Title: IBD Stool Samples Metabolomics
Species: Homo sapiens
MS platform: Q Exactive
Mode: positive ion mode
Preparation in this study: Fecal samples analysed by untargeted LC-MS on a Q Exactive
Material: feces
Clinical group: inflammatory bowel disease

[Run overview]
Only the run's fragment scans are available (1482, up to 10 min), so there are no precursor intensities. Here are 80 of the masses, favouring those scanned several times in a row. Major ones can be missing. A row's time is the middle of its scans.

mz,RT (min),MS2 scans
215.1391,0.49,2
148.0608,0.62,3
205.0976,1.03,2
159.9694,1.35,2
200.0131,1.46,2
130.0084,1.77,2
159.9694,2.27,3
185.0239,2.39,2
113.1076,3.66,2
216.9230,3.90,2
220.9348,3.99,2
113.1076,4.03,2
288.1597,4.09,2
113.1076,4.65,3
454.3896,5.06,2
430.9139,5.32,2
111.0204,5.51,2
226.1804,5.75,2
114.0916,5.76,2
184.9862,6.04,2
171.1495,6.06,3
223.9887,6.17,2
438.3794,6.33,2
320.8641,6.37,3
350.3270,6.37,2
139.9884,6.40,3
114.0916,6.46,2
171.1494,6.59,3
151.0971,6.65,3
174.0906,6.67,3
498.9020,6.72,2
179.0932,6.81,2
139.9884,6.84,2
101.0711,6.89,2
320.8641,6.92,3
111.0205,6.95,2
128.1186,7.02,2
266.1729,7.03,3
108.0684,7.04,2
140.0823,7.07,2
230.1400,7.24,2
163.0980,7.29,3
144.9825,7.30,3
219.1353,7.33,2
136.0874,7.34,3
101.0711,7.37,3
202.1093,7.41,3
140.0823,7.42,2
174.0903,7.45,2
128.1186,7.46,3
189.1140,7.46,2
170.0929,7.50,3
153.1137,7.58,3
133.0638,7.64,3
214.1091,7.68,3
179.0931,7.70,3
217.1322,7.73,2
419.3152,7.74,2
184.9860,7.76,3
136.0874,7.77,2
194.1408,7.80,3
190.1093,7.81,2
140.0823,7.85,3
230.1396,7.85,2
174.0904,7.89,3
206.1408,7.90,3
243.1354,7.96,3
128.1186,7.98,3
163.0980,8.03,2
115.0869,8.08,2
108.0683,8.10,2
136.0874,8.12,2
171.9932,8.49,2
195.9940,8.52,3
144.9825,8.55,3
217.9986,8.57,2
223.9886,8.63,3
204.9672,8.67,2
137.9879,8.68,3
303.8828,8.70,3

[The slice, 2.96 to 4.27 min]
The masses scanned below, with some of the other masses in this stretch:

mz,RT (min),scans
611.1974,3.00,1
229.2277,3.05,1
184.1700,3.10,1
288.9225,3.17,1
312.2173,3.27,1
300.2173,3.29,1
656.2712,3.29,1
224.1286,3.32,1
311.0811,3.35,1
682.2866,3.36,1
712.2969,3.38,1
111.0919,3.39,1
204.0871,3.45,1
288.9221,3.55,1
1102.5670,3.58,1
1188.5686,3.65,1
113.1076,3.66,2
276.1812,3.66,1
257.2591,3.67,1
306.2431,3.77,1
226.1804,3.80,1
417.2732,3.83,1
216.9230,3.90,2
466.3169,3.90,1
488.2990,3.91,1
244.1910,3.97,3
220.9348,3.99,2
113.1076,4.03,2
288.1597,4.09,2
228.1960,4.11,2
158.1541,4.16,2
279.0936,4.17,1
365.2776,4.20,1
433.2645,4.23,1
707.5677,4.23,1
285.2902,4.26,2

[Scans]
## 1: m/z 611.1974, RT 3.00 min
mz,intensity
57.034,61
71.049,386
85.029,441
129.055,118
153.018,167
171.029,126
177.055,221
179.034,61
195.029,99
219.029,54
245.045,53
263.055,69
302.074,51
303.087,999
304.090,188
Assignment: C28H34O15, seen as [M+H]+. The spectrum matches Hesperidin, COc1ccc(C2CC(=O)c3c(O)cc(OC4OC(COC5OC(C)C(O)C(O)C5O)C(O)C(O)C4O)cc3O2)cc1O (MSI level 2). Alternative with the same formula: Neohesperidin (COc1ccc(C2CC(=O)c3c(O)cc(OC4OC(CO)C(O)C(O)C4OC4OC(C)C(O)C(O)C4O)cc3O2)cc1O).
Peak formulas, by exact mass:
- 57.034 = C3H5O+
- 71.049 = C4H7O+
- 85.029 = C4H5O2+
- 129.055 = C6H9O3+
- 153.018 = C7H5O4+
- 171.029 = C7H7O5+
- 177.055 = C10H9O3+
- 179.034 = C9H7O4+
- 195.029 = C9H7O5+
- 219.029 = C11H7O5+
- 245.045 = C13H9O5+
- 263.055 = C13H11O6+
- 303.087 = C16H15O6+

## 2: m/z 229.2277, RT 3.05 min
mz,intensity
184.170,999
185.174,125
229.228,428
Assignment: Likely N-[3-(dimethylamino)propyl]octanamide, CCCCCCCC(=O)NCCCN(C)C (C13H28N2O, [M+H]+).
Peak formulas, by exact mass:
- 184.170 = C11H22NO+
- 229.228 = C13H29N2O+ (precursor)
Possible structures for C13H28N2O [M+H]+ (probability):
- N-[3-(dimethylamino)propyl]octanamide, CCCCCCCC(=O)NCCCN(C)C 78%
- other 22%

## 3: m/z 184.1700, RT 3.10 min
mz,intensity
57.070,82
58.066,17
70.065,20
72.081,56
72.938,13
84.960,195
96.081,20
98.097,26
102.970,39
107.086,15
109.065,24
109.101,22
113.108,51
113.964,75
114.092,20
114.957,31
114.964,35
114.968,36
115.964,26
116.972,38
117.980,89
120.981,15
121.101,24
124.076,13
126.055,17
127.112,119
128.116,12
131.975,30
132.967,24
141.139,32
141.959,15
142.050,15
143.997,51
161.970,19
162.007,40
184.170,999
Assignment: Ion formula probably C11H22NO+. Possibly formed in the source.

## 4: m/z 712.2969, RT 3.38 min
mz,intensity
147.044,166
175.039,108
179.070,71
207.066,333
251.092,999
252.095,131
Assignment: Candidate ion formulas, none certain: C37H46NO13+ 0.42.

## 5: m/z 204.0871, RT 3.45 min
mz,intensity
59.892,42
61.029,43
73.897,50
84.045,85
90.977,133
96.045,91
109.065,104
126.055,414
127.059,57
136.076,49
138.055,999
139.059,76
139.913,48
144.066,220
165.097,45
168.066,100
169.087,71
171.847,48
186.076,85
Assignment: [M+H-H2O]+ of C8H15NO6; probably N-acetylglucosamine, CC(=O)NC1C(O)OC(CO)C(O)C1O or a near isomer.
Peak formulas, by exact mass:
- 61.029 = C2H5O2+
- 84.045 = C4H6NO+
- 96.045 = C5H6NO+
- 109.065 = C7H9O+
- 126.055 = C6H8NO2+
- 138.055 = C7H8NO2+
- 144.066 = C6H10NO3+
- 168.066 = C8H10NO3+
- 186.076 = C8H12NO4+
Possible structures for C8H15NO6 [M+H-H2O]+ (probability):
- N-acetylglucosamine, CC(=O)NC1C(O)OC(CO)C(O)C1O 30%
- N-Acetyl-D-Mannosamine, CC(=O)NC(C=O)C(O)C(O)C(O)CO 5%
- other 65%

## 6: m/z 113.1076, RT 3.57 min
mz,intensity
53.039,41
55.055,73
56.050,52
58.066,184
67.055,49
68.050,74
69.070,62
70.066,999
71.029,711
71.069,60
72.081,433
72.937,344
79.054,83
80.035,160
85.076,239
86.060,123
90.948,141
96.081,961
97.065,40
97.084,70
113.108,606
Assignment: Ion formula C6H13N2+; adduct and structure open.
Peak formulas, by exact mass:
- 53.039 = C4H5+
- 55.055 = C4H7+
- 56.050 = C3H6N+
- 58.066 = C3H8N+
- 67.055 = C5H7+
- 68.050 = C4H6N+
- 69.070 = C5H9+
- 70.066 = C4H8N+
- 72.081 = C4H10N+
- 85.076 = C4H9N2+
- 96.081 = C6H10N+
- 113.108 = C6H13N2+ (precursor)

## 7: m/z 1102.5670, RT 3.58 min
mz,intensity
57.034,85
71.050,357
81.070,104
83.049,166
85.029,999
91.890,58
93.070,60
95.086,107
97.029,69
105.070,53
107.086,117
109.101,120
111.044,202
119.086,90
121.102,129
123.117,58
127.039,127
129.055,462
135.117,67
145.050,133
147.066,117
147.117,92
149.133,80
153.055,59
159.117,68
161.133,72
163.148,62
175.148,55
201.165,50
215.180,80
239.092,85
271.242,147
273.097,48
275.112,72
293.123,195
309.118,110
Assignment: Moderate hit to Capsianoside ii, C=CC(C)(CCC=C(C)CCC=C(C)CCC=C(C)COC1OC(C)C(O)C(OC2OC(COC3OC(C)C(O)C(O)C3O)C(O)C(O)C2O)C1O)OC1OC(CO)C(O)C(O)C1OC1OC(CO)C(O)C(O)C1O; C50H84O25 as [M+NH4]+. The formula is firmer than the structure.
Peak formulas, by exact mass:
- 71.050 = C4H7O+
- 81.070 = C6H9+
- 83.049 = C5H7O+
- 85.029 = C4H5O2+
- 93.070 = C7H9+
- 95.086 = C7H11+
- 107.086 = C8H11+
- 109.101 = C8H13+
- 111.044 = C6H7O2+
- 119.086 = C9H11+
- 121.102 = C9H13+
- 123.117 = C9H15+
- 127.039 = C6H7O3+
- 129.055 = C6H9O3+
- 135.117 = C10H15+
- 145.050 = C6H9O4+
- 147.066 = C6H11O4+
- 147.117 = C11H15+
- 149.133 = C11H17+
- 153.055 = C8H9O3+
- 159.117 = C12H15+
- 161.133 = C12H17+
- 163.148 = C12H19+
- 175.148 = C13H19+
- 201.165 = C15H21+
- 215.180 = C16H23+
- 239.092 = C12H15O5+
- 271.242 = C20H31+
- 273.097 = C12H17O7+
- 275.112 = C12H19O7+
- 293.123 = C12H21O8+
- 309.118 = C12H21O9+

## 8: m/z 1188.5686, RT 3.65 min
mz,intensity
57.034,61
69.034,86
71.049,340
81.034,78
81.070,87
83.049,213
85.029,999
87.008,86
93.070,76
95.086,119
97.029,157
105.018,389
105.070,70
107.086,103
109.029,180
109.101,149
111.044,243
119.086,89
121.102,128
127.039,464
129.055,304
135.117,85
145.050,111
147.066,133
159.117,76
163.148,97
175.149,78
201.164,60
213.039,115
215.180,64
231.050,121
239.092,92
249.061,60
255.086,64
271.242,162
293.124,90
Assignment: C53H90NO28+; most likely C53H86O28 as [M+NH4]+. No structure assigned.
Peak formulas, by exact mass:
- 57.034 = C3H5O+
- 69.034 = C4H5O+
- 71.049 = C4H7O+
- 81.034 = C5H5O+
- 81.070 = C6H9+
- 83.049 = C5H7O+
- 85.029 = C4H5O2+
- 87.008 = C3H3O3+
- 93.070 = C7H9+
- 95.086 = C7H11+
- 97.029 = C5H5O2+
- 105.018 = C3H5O4+
- 105.070 = C8H9+
- 107.086 = C8H11+
- 109.029 = C6H5O2+
- 109.101 = C8H13+
- 111.044 = C6H7O2+
- 119.086 = C9H11+
- 121.102 = C9H13+
- 127.039 = C6H7O3+
- 129.055 = C6H9O3+
- 135.117 = C10H15+
- 145.050 = C6H9O4+
- 147.066 = C6H11O4+
- 159.117 = C12H15+
- 163.148 = C12H19+
- 175.149 = C13H19+
- 201.164 = C15H21+
- 213.039 = C9H9O6+
- 215.180 = C16H23+
- 231.050 = C9H11O7+
- 239.092 = C12H15O5+
- 249.061 = C9H13O8+
- 255.086 = C12H15O6+
- 271.242 = C20H31+
- 293.124 = C12H21O8+

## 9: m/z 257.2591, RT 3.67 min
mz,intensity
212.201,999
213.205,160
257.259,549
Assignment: Likely N-[3-(dimethylamino)propyl]decanamide, CCCCCCCCCC(=O)NCCCN(C)C (C15H32N2O, [M+H]+). Likely class: Fatty Acyls.
Peak formulas, by exact mass:
- 212.201 = C13H26NO+
- 257.259 = C15H33N2O+ (precursor)
Possible structures for C15H32N2O [M+H]+ (probability):
- N-[3-(dimethylamino)propyl]decanamide, CCCCCCCCCC(=O)NCCCN(C)C 79%
- other 21%

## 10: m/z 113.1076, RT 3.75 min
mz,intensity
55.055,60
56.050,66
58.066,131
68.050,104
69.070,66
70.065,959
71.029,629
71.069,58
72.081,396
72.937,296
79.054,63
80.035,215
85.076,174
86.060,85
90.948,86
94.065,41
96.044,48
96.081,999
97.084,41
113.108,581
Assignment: Ion formula C6H13N2+; adduct and structure open.
Peak formulas, by exact mass:
- 55.055 = C4H7+
- 56.050 = C3H6N+
- 58.066 = C3H8N+
- 68.050 = C4H6N+
- 69.070 = C5H9+
- 70.065 = C4H8N+
- 72.081 = C4H10N+
- 85.076 = C4H9N2+
- 96.081 = C6H10N+
- 113.108 = C6H13N2+ (precursor)

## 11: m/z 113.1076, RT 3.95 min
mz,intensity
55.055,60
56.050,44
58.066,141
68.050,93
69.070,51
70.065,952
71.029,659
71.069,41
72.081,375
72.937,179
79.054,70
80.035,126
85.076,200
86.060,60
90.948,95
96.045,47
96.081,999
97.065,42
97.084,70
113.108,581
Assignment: Ion formula C6H13N2+; adduct and structure open.
Peak formulas, by exact mass:
- 55.055 = C4H7+
- 56.050 = C3H6N+
- 58.066 = C3H8N+
- 68.050 = C4H6N+
- 69.070 = C5H9+
- 70.065 = C4H8N+
- 72.081 = C4H10N+
- 85.076 = C4H9N2+
- 96.081 = C6H10N+
- 113.108 = C6H13N2+ (precursor)

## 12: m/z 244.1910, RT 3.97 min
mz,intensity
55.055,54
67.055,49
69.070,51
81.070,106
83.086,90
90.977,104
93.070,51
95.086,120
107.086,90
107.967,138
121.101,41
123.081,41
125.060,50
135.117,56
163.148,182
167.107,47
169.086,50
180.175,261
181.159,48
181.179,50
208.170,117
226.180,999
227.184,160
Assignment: C13H26NO3+; most likely C13H25NO3 as [M+H]+. No structure assigned.
Peak formulas, by exact mass:
- 55.055 = C4H7+
- 67.055 = C5H7+
- 69.070 = C5H9+
- 81.070 = C6H9+
- 83.086 = C6H11+
- 93.070 = C7H9+
- 95.086 = C7H11+
- 107.086 = C8H11+
- 121.101 = C9H13+
- 123.081 = C8H11O+
- 125.060 = C7H9O2+
- 135.117 = C10H15+
- 163.148 = C12H19+
- 167.107 = C10H15O2+
- 180.175 = C12H22N+
- 181.159 = C12H21O+
- 208.170 = C13H22NO+
- 226.180 = C13H24NO2+
Possible structures for C13H25NO3 [M+H]+ (probability):
- 13-amino-13-oxotridecanoic acid, NC(=O)CCCCCCCCCCCC(=O)O (in silico) 21%
- other 79%

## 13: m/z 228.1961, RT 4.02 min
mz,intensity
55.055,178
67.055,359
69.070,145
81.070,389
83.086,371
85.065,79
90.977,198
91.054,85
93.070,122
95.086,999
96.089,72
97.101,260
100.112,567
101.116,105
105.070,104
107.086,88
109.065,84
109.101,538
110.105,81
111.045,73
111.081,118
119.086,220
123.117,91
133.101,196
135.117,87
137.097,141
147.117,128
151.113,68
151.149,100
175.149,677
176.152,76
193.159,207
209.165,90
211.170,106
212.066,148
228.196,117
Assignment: Ion formula C13H26NO2+; adduct and structure open.
Peak formulas, by exact mass:
- 55.055 = C4H7+
- 67.055 = C5H7+
- 69.070 = C5H9+
- 81.070 = C6H9+
- 83.086 = C6H11+
- 85.065 = C5H9O+
- 91.054 = C7H7+
- 93.070 = C7H9+
- 95.086 = C7H11+
- 97.101 = C7H13+
- 100.112 = C6H14N+
- 105.070 = C8H9+
- 107.086 = C8H11+
- 109.065 = C7H9O+
- 109.101 = C8H13+
- 111.045 = C6H7O2+
- 111.081 = C7H11O+
- 119.086 = C9H11+
- 123.117 = C9H15+
- 133.101 = C10H13+
- 135.117 = C10H15+
- 147.117 = C11H15+
- 151.113 = C10H15O+
- 151.149 = C11H19+
- 175.149 = C13H19+
- 193.159 = C13H21O+
- 211.170 = C13H23O2+
- 228.196 = C13H26NO2+ (precursor)

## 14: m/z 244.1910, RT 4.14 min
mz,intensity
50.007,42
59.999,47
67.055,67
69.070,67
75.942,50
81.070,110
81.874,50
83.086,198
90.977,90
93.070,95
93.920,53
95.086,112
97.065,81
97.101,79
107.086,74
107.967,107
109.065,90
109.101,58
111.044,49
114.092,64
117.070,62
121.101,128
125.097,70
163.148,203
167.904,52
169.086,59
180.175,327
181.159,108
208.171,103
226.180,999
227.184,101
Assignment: C13H26NO3+; most likely C13H25NO3 as [M+H]+. No structure assigned.
Peak formulas, by exact mass:
- 67.055 = C5H7+
- 69.070 = C5H9+
- 81.070 = C6H9+
- 83.086 = C6H11+
- 93.070 = C7H9+
- 95.086 = C7H11+
- 97.065 = C6H9O+
- 97.101 = C7H13+
- 107.086 = C8H11+
- 109.065 = C7H9O+
- 109.101 = C8H13+
- 111.044 = C6H7O2+
- 114.092 = C6H12NO+
- 117.070 = C9H9+
- 121.101 = C9H13+
- 125.097 = C8H13O+
- 163.148 = C12H19+
- 180.175 = C12H22N+
- 181.159 = C12H21O+
- 208.171 = C13H22NO+
- 226.180 = C13H24NO2+
Possible structures for C13H25NO3 [M+H]+ (probability):
- 13-amino-13-oxotridecanoic acid, NC(=O)CCCCCCCCCCCC(=O)O (in silico) 21%
- other 79%

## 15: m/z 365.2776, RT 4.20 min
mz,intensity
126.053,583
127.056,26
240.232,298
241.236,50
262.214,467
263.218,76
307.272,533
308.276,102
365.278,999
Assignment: Lauramidopropyl betaine, CCCCCCCCCCCC(=O)NCCC[N+](C)(C)CC(=O)[O-] or a close isomer (C19H38N2O3, [M+Na]+). Likely class: Carboxylic acids and derivatives.
Peak formulas, by exact mass:
- 126.053 = C4H9NNaO2+
- 240.232 = C15H30NO+
- 262.214 = C15H29NNaO+
- 307.272 = C17H36N2NaO+
- 365.278 = C19H38N2NaO3+ (precursor)

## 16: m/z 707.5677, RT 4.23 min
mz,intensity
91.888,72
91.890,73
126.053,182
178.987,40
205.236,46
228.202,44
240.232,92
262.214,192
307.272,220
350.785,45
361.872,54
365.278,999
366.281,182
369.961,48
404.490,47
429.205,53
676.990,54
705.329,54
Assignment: Elutes with scan 15, and together they fit one molecule, C19H38N2O3, as [M+Na]+ there and [2M+Na]+ here. That would make the ion C38H76N4NaO6+.
Peak formulas, by exact mass:
- 126.053 = C4H9NNaO2+
- 240.232 = C15H30NO+
- 262.214 = C15H29NNaO+

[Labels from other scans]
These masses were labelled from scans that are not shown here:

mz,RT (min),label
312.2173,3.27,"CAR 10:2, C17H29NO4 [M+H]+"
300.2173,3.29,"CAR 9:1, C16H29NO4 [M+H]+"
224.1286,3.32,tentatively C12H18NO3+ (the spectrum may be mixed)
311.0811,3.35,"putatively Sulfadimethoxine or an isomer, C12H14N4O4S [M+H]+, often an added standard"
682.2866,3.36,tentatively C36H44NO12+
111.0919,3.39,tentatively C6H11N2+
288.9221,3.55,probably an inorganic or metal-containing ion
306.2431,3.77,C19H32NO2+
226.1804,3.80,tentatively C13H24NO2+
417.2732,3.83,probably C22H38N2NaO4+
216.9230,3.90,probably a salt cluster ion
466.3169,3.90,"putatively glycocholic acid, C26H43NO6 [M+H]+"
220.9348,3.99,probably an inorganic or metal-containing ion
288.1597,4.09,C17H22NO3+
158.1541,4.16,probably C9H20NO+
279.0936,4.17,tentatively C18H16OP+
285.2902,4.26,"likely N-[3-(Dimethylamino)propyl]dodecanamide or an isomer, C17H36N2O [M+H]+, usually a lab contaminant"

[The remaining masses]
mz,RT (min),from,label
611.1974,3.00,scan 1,"putatively Hesperidin or an isomer, C28H34O15 [M+H]+"
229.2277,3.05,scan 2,"likely N-[3-(dimethylamino)propyl]octanamide, C13H28N2O [M+H]+, usually a lab contaminant"
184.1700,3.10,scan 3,tentatively C11H22NO+
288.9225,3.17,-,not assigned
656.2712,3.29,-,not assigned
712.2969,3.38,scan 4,not assigned
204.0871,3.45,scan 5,"likely N-acetylglucosamine or an isomer, C8H15NO6 [M+H-H2O]+"
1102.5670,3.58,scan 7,"tentatively Capsianoside ii or an isomer, C50H84O25 [M+NH4]+"
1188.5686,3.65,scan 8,probably C53H86O28 [M+NH4]+
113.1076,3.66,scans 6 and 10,C6H13N2+
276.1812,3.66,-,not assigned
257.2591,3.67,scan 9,"likely N-[3-(dimethylamino)propyl]decanamide, C15H32N2O [M+H]+, usually a lab contaminant"
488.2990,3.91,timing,probably [M+Na]+ of the molecule that gives 466.3169 (putatively glycocholic acid)
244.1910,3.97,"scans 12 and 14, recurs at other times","probably C13H25NO3 [M+H]+ (perhaps background, or a peak's tail)"
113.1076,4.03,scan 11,C6H13N2+
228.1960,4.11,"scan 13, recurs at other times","C13H26NO2+ (perhaps background, or a peak's tail)"
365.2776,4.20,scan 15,"Lauramidopropyl betaine or an isomer, C19H38N2O3 [M+Na]+, usually a lab contaminant"
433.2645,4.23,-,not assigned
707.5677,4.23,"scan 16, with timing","probably [2M+Na]+ of the molecule that gives 365.2776 (Lauramidopropyl betaine or an isomer), usually a lab contaminant"

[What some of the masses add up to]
- At 3.90 min, 2 masses probably come from one molecule, putatively glycocholic acid (C26H43NO6): 466.3169 [M+H]+ and 488.2990 [M+Na]+.
- At 4.20 min, 2 masses probably come from one molecule, Lauramidopropyl betaine or an isomer (C19H38N2O3), usually a lab contaminant: 365.2776 [M+Na]+ and 707.5677 [2M+Na]+.